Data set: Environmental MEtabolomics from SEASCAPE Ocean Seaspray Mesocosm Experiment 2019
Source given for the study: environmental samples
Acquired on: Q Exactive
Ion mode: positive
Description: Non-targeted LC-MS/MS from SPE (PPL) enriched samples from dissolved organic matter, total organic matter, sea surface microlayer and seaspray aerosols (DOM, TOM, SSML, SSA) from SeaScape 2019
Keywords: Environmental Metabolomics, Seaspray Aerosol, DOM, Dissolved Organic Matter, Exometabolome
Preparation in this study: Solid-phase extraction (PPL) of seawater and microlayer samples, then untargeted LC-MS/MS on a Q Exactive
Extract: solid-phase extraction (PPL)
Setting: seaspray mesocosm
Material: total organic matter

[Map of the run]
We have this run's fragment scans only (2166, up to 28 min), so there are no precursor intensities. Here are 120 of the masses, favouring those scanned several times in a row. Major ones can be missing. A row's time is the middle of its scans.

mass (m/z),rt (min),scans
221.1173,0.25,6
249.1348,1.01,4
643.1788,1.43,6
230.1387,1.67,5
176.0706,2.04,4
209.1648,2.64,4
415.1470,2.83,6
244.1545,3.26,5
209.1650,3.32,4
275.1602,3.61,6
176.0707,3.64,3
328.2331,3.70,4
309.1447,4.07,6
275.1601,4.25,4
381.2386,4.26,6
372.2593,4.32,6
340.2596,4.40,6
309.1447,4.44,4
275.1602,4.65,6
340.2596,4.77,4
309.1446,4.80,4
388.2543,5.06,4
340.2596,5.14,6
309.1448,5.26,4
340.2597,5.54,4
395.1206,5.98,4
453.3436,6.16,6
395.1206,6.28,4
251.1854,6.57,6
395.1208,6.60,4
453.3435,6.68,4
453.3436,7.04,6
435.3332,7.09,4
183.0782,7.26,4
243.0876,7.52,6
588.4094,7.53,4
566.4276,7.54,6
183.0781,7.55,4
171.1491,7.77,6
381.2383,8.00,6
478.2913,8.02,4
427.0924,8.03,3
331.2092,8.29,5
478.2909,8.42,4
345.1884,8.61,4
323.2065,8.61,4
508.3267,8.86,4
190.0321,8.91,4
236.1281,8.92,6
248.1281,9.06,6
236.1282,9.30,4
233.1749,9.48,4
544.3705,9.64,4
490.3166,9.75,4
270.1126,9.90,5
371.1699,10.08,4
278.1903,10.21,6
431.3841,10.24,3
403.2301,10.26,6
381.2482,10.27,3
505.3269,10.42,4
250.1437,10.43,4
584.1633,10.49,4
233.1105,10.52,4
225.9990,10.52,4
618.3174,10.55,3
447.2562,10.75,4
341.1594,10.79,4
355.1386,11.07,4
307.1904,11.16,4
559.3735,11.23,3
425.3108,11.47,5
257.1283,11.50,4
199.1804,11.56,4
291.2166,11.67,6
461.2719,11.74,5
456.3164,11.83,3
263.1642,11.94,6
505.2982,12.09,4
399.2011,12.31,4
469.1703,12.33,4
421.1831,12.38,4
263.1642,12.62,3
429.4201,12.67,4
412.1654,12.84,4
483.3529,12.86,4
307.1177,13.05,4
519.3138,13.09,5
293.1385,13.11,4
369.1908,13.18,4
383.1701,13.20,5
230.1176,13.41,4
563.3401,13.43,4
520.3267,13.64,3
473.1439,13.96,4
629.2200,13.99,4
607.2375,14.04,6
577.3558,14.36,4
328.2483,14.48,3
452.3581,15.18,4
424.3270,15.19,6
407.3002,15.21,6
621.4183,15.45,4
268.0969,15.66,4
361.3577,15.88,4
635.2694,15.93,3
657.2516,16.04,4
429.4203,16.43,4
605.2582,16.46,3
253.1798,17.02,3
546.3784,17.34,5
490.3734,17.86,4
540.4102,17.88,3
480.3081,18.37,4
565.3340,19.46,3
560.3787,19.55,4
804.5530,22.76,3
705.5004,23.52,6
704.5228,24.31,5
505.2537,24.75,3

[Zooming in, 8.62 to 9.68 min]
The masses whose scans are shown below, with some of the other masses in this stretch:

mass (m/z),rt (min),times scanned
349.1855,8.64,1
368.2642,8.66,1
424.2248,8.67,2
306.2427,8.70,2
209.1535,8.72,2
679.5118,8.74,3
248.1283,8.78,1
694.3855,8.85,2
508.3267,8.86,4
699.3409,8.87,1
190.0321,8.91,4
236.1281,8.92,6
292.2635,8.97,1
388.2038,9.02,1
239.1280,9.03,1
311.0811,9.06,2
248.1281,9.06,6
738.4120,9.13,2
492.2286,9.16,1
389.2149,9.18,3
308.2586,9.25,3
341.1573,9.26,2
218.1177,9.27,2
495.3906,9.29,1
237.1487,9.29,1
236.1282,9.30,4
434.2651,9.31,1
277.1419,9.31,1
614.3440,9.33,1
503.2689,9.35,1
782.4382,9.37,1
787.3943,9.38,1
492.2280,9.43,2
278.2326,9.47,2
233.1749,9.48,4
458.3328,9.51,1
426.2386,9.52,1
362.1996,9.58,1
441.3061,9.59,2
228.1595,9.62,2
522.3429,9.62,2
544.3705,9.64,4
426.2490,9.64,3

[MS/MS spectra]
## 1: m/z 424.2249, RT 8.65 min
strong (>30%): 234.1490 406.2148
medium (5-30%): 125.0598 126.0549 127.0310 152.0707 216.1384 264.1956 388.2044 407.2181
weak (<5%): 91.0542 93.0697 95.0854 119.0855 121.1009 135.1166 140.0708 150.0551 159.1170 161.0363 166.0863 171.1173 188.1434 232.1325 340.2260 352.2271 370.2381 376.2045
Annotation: Likely formula C23H34ClNO4 ([M+H]+, ion C23H35ClNO4+).
Annotated peaks:
406.2148 = C23H33ClNO3+ loss of H2O
388.2044 = C23H31ClNO2+ loss of 2 H2O
264.1956 = C16H26NO2+ loss of C7H9ClO2
234.1490 = C14H20NO2+ loss of C9H15ClO2
216.1384 = C14H18NO+
188.1434 = C13H18N+
152.0707 = C8H10NO2+
127.0310 = C7H8Cl+
126.0549 = C6H8NO2+
125.0598 = C7H9O2+

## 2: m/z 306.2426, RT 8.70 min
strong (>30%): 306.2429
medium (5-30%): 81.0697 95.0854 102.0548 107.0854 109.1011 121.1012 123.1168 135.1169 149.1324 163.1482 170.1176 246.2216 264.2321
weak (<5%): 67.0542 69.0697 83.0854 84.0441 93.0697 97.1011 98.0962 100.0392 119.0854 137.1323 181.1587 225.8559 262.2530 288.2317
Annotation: Composition C19H32NO2+; not identified further.
Annotated peaks:
306.2429 = C19H32NO2+ precursor
288.2317 = C19H30NO+ loss of H2O
264.2321 = C17H30NO+ loss of C2H2O
262.2530 = C18H32N+ loss of CO2
246.2216 = C17H28N+ loss of C2H4O2
181.1587 = C12H21O+ loss of C7H11NO
170.1176 = C9H16NO2+ loss of C10H16
163.1482 = C12H19+ loss of C7H13NO2
149.1324 = C11H17+ loss of C8H15NO2
137.1323 = C10H17+ loss of C9H15NO2
135.1169 = C10H15+ loss of C9H17NO2
123.1168 = C9H15+ loss of C10H17NO2
121.1012 = C9H13+ loss of C10H19NO2
119.0854 = C9H11+ loss of C10H21NO2
109.1011 = C8H13+ loss of C11H19NO2
107.0854 = C8H11+ loss of C11H21NO2
102.0548 = C4H8NO2+
100.0392 = C4H6NO2+
98.0962 = C6H12N+
97.1011 = C7H13+
95.0854 = C7H11+
93.0697 = C7H9+
84.0441 = C4H6NO+
83.0854 = C6H11+
81.0697 = C6H9+
69.0697 = C5H9+
67.0542 = C5H7+

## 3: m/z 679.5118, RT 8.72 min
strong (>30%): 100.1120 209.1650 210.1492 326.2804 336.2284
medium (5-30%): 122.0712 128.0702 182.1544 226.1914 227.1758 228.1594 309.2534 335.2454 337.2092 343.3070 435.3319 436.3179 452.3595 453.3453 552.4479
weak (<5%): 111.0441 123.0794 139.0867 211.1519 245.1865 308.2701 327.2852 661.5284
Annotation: Tentatively O=C1CCCCC(=O)NCCCCCCNC(=O)CCCCC(=O)NCCCCCCNC(=O)CCCCC(=O)NCCCCCCN1 or a related isomer (C36H66N6O6, [M+H]+). Class: Lactams.
Chance of each structure for C36H66N6O6 [M+H]+:
O=C1CCCCC(=O)NCCCCCCNC(=O)CCCCC(=O)NCCCCCCNC(=O)CCCCC(=O)NCCCCCCN1: 0.35
none of these: 0.65
Annotated peaks:
552.4479 = C30H58N5O4+ loss of C6H9NO2
453.3453 = C26H47NO5+•
452.3595 = C24H46N5O3+
436.3179 = C24H42N3O4+
435.3319 = C24H43N4O3+
343.3070 = C18H39N4O2+
336.2284 = C18H30N3O3+
326.2804 = C18H36N3O2+
309.2534 = C18H33N2O2+
228.1594 = C12H22NO3+
227.1758 = C12H23N2O2+
226.1914 = C12H24N3O+
210.1492 = C12H20NO2+
209.1650 = C12H21N2O+
182.1544 = C11H20NO+
128.0702 = C6H10NO2+
122.0712 = C6H8N3+
100.1120 = C6H14N+

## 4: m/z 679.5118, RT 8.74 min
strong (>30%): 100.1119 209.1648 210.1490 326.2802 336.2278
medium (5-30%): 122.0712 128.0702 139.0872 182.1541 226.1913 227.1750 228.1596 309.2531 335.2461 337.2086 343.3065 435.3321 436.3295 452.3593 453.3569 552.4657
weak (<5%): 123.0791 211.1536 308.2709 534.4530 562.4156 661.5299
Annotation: Tentatively O=C1CCCCC(=O)NCCCCCCNC(=O)CCCCC(=O)NCCCCCCNC(=O)CCCCC(=O)NCCCCCCN1 or a related isomer (C36H66N6O6, [M+H]+). Class: Lactams. This scan alone may not settle the call.
Chance of each structure for C36H66N6O6 [M+H]+:
O=C1CCCCC(=O)NCCCCCCNC(=O)CCCCC(=O)NCCCCCCNC(=O)CCCCC(=O)NCCCCCCN1: 0.29
none of these: 0.71
Annotated peaks:
453.3569 = C27H49O5+
452.3593 = C24H46N5O3+
435.3321 = C24H43N4O3+
343.3065 = C18H39N4O2+
337.2086 = C13H29N4O6+
336.2278 = C18H30N3O3+
326.2802 = C18H36N3O2+
309.2531 = C18H33N2O2+
228.1596 = C12H22NO3+
227.1750 = C12H23N2O2+
226.1913 = C12H24N3O+
210.1490 = C12H20NO2+
209.1648 = C12H21N2O+
182.1541 = C11H20NO+
139.0872 = C7H11N2O+
128.0702 = C6H10NO2+
122.0712 = C6H8N3+
100.1119 = C6H14N+

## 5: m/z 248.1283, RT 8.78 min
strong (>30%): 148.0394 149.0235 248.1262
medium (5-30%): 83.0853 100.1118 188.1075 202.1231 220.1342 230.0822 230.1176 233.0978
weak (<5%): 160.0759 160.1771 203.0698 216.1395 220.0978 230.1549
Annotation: [M+H]+ of C14H17NO3, probably 2-(cyclohexylcarbamoyl)benzoic acid, O=C(O)c1ccccc1C(=O)NC1CCCCC1. Class: Benzene and substituted derivatives.
Chance of each structure for C14H17NO3 [M+H]+:
2-(cyclohexylcarbamoyl)benzoic acid, O=C(O)c1ccccc1C(=O)NC1CCCCC1: 0.75
none of these: 0.25
Annotated peaks:
248.1262 = C14H18NO3+ precursor
230.1176 = C14H16NO2+ loss of H2O
220.1342 = C13H18NO2+ loss of CO
220.0978 = C12H14NO3+ loss of C2H4
203.0698 = C12H11O3+ loss of C2H7N
202.1231 = C13H16NO+ loss of CH2O2
188.1075 = C12H14NO+ loss of C2H4O2
149.0235 = C8H5O3+ from *C(=O)c1ccccc1C(=O)O
148.0394 = C8H6NO2+ loss of C6H12O
100.1118 = C6H14N+ from *NC1CCCCC1
83.0853 = C6H11+ from *C1CCCCC1

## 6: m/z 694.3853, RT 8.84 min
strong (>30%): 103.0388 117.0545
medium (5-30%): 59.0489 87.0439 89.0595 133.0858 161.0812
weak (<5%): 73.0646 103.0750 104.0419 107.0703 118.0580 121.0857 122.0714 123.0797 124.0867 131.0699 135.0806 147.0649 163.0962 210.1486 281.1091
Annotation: Tentatively COC(=O)COCCOCCOCCOCCOCCOCCOCCOCCOCCOCCOCCOCCOCC(=O)O (C29H56O17, [M+NH4]+). Class: Carboxylic acids and derivatives.
Chance of each structure for C29H56O17 [M+NH4]+:
COC(=O)COCCOCCOCCOCCOCCOCCOCCOCCOCCOCCOCCOCCOCC(=O)O: 0.61
none of these: 0.39
Annotated peaks:
161.0812 = C7H13O4+
133.0858 = C6H13O3+
117.0545 = C5H9O3+
103.0388 = C4H7O3+
89.0595 = C4H9O2+
87.0439 = C4H7O2+
59.0489 = C3H7O+

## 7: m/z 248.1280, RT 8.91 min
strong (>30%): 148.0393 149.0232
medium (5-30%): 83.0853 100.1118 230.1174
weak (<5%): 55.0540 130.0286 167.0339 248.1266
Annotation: [M+H]+ of C14H17NO3, probably 2-(cyclohexylcarbamoyl)benzoic acid, O=C(O)c1ccccc1C(=O)NC1CCCCC1. Class: Benzene and substituted derivatives.
Chance of each structure for C14H17NO3 [M+H]+:
2-(cyclohexylcarbamoyl)benzoic acid, O=C(O)c1ccccc1C(=O)NC1CCCCC1: 0.76
none of these: 0.24
Annotated peaks:
248.1266 = C14H18NO3+ precursor
230.1174 = C14H16NO2+ loss of H2O
149.0232 = C8H5O3+ from *C(=O)c1ccccc1C(=O)O
148.0393 = C8H6NO2+ loss of C6H12O
100.1118 = C6H14N+ from *NC1CCCCC1
83.0853 = C6H11+ from *C1CCCCC1

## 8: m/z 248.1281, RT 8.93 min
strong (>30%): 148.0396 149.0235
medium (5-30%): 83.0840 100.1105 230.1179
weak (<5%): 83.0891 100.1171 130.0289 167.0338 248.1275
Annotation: [M+H]+ of C14H17NO3, probably 2-(cyclohexylcarbamoyl)benzoic acid, O=C(O)c1ccccc1C(=O)NC1CCCCC1. Class: Benzene and substituted derivatives.
Chance of each structure for C14H17NO3 [M+H]+:
2-(cyclohexylcarbamoyl)benzoic acid, O=C(O)c1ccccc1C(=O)NC1CCCCC1: 0.76
none of these: 0.24
Annotated peaks:
248.1275 = C14H18NO3+ precursor
230.1179 = C14H16NO2+ loss of H2O
149.0235 = C8H5O3+ from *C(=O)c1ccccc1C(=O)O
148.0396 = C8H6NO2+ loss of C6H12O

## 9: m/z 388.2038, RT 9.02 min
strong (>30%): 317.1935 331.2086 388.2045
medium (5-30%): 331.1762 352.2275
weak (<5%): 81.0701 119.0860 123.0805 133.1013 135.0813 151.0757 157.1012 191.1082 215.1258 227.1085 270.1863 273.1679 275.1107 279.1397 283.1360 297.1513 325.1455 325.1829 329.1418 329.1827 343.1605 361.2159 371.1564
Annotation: Precursor loses HCl to 352.2275. Low-mass fragments fit 157.1012 C12H13+, 151.0757 C9H11O2+, 133.1013 C10H13+, 123.0805 C8H11O+. No confident formula. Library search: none.

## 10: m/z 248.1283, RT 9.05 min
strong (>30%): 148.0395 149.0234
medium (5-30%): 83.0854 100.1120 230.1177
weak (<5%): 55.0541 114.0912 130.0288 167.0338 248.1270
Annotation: [M+H]+ of C14H17NO3, probably 2-(cyclohexylcarbamoyl)benzoic acid, O=C(O)c1ccccc1C(=O)NC1CCCCC1. Class: Benzene and substituted derivatives.
Chance of each structure for C14H17NO3 [M+H]+:
2-(cyclohexylcarbamoyl)benzoic acid, O=C(O)c1ccccc1C(=O)NC1CCCCC1: 0.76
none of these: 0.24
Annotated peaks:
248.1270 = C14H18NO3+ precursor
230.1177 = C14H16NO2+ loss of H2O
149.0234 = C8H5O3+ from *C(=O)c1ccccc1C(=O)O
148.0395 = C8H6NO2+ loss of C6H12O
100.1120 = C6H14N+ from *NC1CCCCC1
83.0854 = C6H11+ from *C1CCCCC1

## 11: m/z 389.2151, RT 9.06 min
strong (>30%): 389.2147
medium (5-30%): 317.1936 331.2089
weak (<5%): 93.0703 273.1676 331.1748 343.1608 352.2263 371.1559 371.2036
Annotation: Likely formula C17H34O8 ([M+Na]+, ion C17H34NaO8+).
Chance of each structure for C17H34O8 [M+Na]+:
CCCCOCCOCCOCCOCCOCCOCCC(=O)O: 0.23
CC(O)COC(C)COC(C)COC(C)COC(C)COCC(=O)O (in silico): 0.07
none of these: 0.70
Annotated peaks:
389.2147 = C17H34NaO8+ precursor
371.2036 = C17H32NaO7+ loss of H2O
331.2089 = C15H32NaO6+ loss of C2H2O2
317.1936 = C14H30NaO6+ loss of C3H4O2
273.1676 = C12H26NaO5+ loss of C5H8O3
93.0703 = C7H9+

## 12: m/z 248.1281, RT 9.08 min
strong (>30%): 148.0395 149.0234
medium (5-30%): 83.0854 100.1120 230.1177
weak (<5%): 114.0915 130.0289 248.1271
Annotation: [M+H]+ of C14H17NO3, probably 2-(cyclohexylcarbamoyl)benzoic acid, O=C(O)c1ccccc1C(=O)NC1CCCCC1. Class: Benzene and substituted derivatives.
Chance of each structure for C14H17NO3 [M+H]+:
2-(cyclohexylcarbamoyl)benzoic acid, O=C(O)c1ccccc1C(=O)NC1CCCCC1: 0.76
none of these: 0.24
Annotated peaks:
248.1271 = C14H18NO3+ precursor
230.1177 = C14H16NO2+ loss of H2O
149.0234 = C8H5O3+ from *C(=O)c1ccccc1C(=O)O
148.0395 = C8H6NO2+ loss of C6H12O
100.1120 = C6H14N+ from *NC1CCCCC1
83.0854 = C6H11+ from *C1CCCCC1

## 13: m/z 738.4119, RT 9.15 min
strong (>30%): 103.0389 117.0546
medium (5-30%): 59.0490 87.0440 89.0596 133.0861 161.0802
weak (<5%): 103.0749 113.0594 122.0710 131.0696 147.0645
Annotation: Tentatively COC(=O)COCCOCCOCCOCCOCCOCCOCCOCCOCCOCCOCCOCCOCCOCC(=O)O (C31H60O18, [M+NH4]+). Class: Carboxylic acids and derivatives.
Chance of each structure for C31H60O18 [M+NH4]+:
COC(=O)COCCOCCOCCOCCOCCOCCOCCOCCOCCOCCOCCOCCOCCOCC(=O)O: 0.54
none of these: 0.46
Annotated peaks:
161.0802 = C7H13O4+
133.0861 = C6H13O3+
117.0546 = C5H9O3+
103.0389 = C4H7O3+
89.0596 = C4H9O2+
87.0440 = C4H7O2+
59.0490 = C3H7O+

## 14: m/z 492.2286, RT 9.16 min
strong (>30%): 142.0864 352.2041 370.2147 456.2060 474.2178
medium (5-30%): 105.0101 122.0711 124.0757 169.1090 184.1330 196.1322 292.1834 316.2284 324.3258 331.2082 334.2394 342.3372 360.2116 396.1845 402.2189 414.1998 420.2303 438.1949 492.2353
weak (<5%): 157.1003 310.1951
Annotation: Precursor loses H2O to 474.2178. Low-mass fragments fit 142.0864 C7H12NO2+, 124.0757 C7H10NO+, 122.0711 C6H8N3+. No confident formula. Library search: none.

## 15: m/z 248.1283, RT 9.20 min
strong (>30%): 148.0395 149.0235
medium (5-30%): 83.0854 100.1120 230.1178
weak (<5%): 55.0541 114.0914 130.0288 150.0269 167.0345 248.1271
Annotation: [M+H]+ of C14H17NO3, probably 2-(cyclohexylcarbamoyl)benzoic acid, O=C(O)c1ccccc1C(=O)NC1CCCCC1. Class: Benzene and substituted derivatives.
Chance of each structure for C14H17NO3 [M+H]+:
2-(cyclohexylcarbamoyl)benzoic acid, O=C(O)c1ccccc1C(=O)NC1CCCCC1: 0.76
none of these: 0.24
Annotated peaks:
248.1271 = C14H18NO3+ precursor
230.1178 = C14H16NO2+ loss of H2O
149.0235 = C8H5O3+ from *C(=O)c1ccccc1C(=O)O
148.0395 = C8H6NO2+ loss of C6H12O
100.1120 = C6H14N+ from *NC1CCCCC1
83.0854 = C6H11+ from *C1CCCCC1

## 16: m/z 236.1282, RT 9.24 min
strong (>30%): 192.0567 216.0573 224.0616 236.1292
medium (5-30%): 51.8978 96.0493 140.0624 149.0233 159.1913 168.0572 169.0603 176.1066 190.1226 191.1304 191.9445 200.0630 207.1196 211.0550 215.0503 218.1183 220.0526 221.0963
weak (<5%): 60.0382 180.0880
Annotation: Likely formula C13H17NO3 ([M+H]+, ion C13H18NO3+).

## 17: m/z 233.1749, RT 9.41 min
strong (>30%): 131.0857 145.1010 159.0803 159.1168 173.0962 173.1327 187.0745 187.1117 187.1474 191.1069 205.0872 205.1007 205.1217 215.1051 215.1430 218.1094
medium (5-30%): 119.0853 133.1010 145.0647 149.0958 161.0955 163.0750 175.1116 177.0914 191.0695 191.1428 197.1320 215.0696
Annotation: No confident formula. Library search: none.

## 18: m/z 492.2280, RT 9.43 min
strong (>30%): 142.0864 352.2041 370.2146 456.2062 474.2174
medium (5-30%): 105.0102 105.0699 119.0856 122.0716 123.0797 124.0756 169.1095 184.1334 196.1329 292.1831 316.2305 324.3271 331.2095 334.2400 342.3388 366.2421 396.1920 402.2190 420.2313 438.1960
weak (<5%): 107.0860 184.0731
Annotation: Precursor loses H2O to 474.2174, 2 H2O to 456.2062, 3 H2O to 438.1960. Low-mass fragments fit 142.0864 C7H12NO2+, 124.0756 C7H10NO+, 122.0716 C6H8N3+, 119.0856 C9H11+, 105.0699 C8H9+. No confident formula. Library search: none.

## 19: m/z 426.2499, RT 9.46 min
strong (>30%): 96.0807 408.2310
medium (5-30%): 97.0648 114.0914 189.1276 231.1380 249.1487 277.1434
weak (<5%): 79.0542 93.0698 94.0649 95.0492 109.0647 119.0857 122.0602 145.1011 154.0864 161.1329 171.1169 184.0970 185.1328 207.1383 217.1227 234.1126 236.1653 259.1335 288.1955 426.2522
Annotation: Likely formula C22H35NO7 ([M+H]+, ion C22H36NO7+).

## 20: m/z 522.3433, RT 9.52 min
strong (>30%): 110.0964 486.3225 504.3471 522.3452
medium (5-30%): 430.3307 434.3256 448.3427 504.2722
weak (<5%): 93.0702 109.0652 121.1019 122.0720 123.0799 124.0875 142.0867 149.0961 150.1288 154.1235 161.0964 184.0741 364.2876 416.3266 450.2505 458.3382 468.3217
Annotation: Likely formula C29H47NO7 ([M+H]+, ion C29H48NO7+). This scan alone may not settle the call.
Annotated peaks:
522.3452 = C29H48NO7+ precursor
486.3225 = C29H44NO5+ loss of 2 H2O
448.3427 = C27H46NO4+ loss of C2H2O3
434.3256 = C26H44NO4+ loss of C3H4O3
430.3307 = C27H44NO3+ loss of C2H4O4
123.0799 = C8H11O+
110.0964 = C7H12N+

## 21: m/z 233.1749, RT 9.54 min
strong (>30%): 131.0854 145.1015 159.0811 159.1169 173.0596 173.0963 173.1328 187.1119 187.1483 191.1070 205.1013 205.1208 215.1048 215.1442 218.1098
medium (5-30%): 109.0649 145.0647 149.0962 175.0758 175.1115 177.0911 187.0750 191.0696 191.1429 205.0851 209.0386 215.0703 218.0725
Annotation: No confident formula. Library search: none.

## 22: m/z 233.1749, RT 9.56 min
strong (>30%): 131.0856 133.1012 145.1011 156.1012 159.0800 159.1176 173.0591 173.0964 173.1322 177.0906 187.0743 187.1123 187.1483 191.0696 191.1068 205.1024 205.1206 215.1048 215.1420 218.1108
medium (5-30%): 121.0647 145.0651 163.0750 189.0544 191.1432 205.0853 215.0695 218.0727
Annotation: No confident formula. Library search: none.

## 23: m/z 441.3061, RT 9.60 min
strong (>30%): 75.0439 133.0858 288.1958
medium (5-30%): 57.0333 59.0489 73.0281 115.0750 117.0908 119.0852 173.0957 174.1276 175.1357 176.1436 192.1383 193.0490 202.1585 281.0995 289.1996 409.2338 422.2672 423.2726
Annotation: Likely formula C21H44O9 ([M+H]+, ion C21H45O9+).

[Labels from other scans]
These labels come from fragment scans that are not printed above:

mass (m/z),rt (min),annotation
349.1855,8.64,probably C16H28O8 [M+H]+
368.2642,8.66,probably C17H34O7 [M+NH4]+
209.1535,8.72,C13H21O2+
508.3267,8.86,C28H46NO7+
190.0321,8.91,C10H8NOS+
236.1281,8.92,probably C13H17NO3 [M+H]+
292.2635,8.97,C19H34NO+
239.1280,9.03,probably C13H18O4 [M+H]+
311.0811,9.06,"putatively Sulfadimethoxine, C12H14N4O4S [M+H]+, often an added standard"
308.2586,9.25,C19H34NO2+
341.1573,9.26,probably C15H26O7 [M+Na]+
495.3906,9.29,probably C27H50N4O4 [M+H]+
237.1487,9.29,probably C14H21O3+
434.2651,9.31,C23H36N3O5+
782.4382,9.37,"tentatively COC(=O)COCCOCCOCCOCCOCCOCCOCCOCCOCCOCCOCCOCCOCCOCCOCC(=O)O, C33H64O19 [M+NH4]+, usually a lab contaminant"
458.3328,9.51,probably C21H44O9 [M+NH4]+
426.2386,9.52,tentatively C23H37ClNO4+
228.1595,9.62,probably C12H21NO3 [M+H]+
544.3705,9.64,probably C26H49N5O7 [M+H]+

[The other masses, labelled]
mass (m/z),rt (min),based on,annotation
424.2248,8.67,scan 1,probably C23H34ClNO4 [M+H]+
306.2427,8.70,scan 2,C19H32NO2+
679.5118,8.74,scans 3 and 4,"tentatively O=C1CCCCC(=O)NCCCCCCNC(=O)CCCCC(=O)NCCCCCCNC(=O)CCCCC(=O)NCCCCCCN1 or an isomer, C36H66N6O6 [M+H]+, usually a lab contaminant"
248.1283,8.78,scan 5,"likely 2-(cyclohexylcarbamoyl)benzoic acid, C14H17NO3 [M+H]+"
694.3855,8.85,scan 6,"tentatively COC(=O)COCCOCCOCCOCCOCCOCCOCCOCCOCCOCCOCCOCCOCC(=O)O, C29H56O17 [M+NH4]+, usually a lab contaminant"
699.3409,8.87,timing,"probably [M+Na]+ of the molecule that gives 694.3855 (C29H56O17), usually a lab contaminant"
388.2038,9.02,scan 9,unassigned
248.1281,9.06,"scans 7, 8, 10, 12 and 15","likely 2-(cyclohexylcarbamoyl)benzoic acid, C14H17NO3 [M+H]+"
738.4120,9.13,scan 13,"tentatively COC(=O)COCCOCCOCCOCCOCCOCCOCCOCCOCCOCCOCCOCCOCCOCC(=O)O, C31H60O18 [M+NH4]+, usually a lab contaminant"
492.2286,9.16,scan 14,unassigned
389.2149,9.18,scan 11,probably C17H34O8 [M+Na]+
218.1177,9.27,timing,probably [M+H-H2O]+ of the molecule that gives 236.1282 (C13H17NO3)
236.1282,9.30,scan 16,probably C13H17NO3 [M+H]+
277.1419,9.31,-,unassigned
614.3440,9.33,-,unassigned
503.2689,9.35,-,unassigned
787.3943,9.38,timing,"probably [M+Na]+ of the molecule that gives 782.4382 (C33H64O19), usually a lab contaminant"
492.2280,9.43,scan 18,unassigned
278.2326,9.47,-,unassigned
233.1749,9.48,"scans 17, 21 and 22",unassigned
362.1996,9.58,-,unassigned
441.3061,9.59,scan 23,probably C21H44O9 [M+H]+
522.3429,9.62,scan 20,probably C29H47NO7 [M+H]+
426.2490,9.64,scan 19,probably C22H35NO7 [M+H]+

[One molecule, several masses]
- At 8.85 min, 2 masses probably come from one molecule, tentatively COC(=O)COCCOCCOCCOCCOCCOCCOCCOCCOCCOCCOCCOCCOCC(=O)O (C29H56O17), usually a lab contaminant: 694.3855 [M+NH4]+ and 699.3409 [M+Na]+.
- At 9.30 min, 2 masses probably come from one molecule, C13H17NO3: 236.1282 [M+H]+ and 218.1177 [M+H-H2O]+.
- At 9.37 min, 2 masses probably come from one molecule, tentatively COC(=O)COCCOCCOCCOCCOCCOCCOCCOCCOCCOCCOCCOCCOCCOCCOCC(=O)O (C33H64O19), usually a lab contaminant: 782.4382 [M+NH4]+ and 787.3943 [M+Na]+.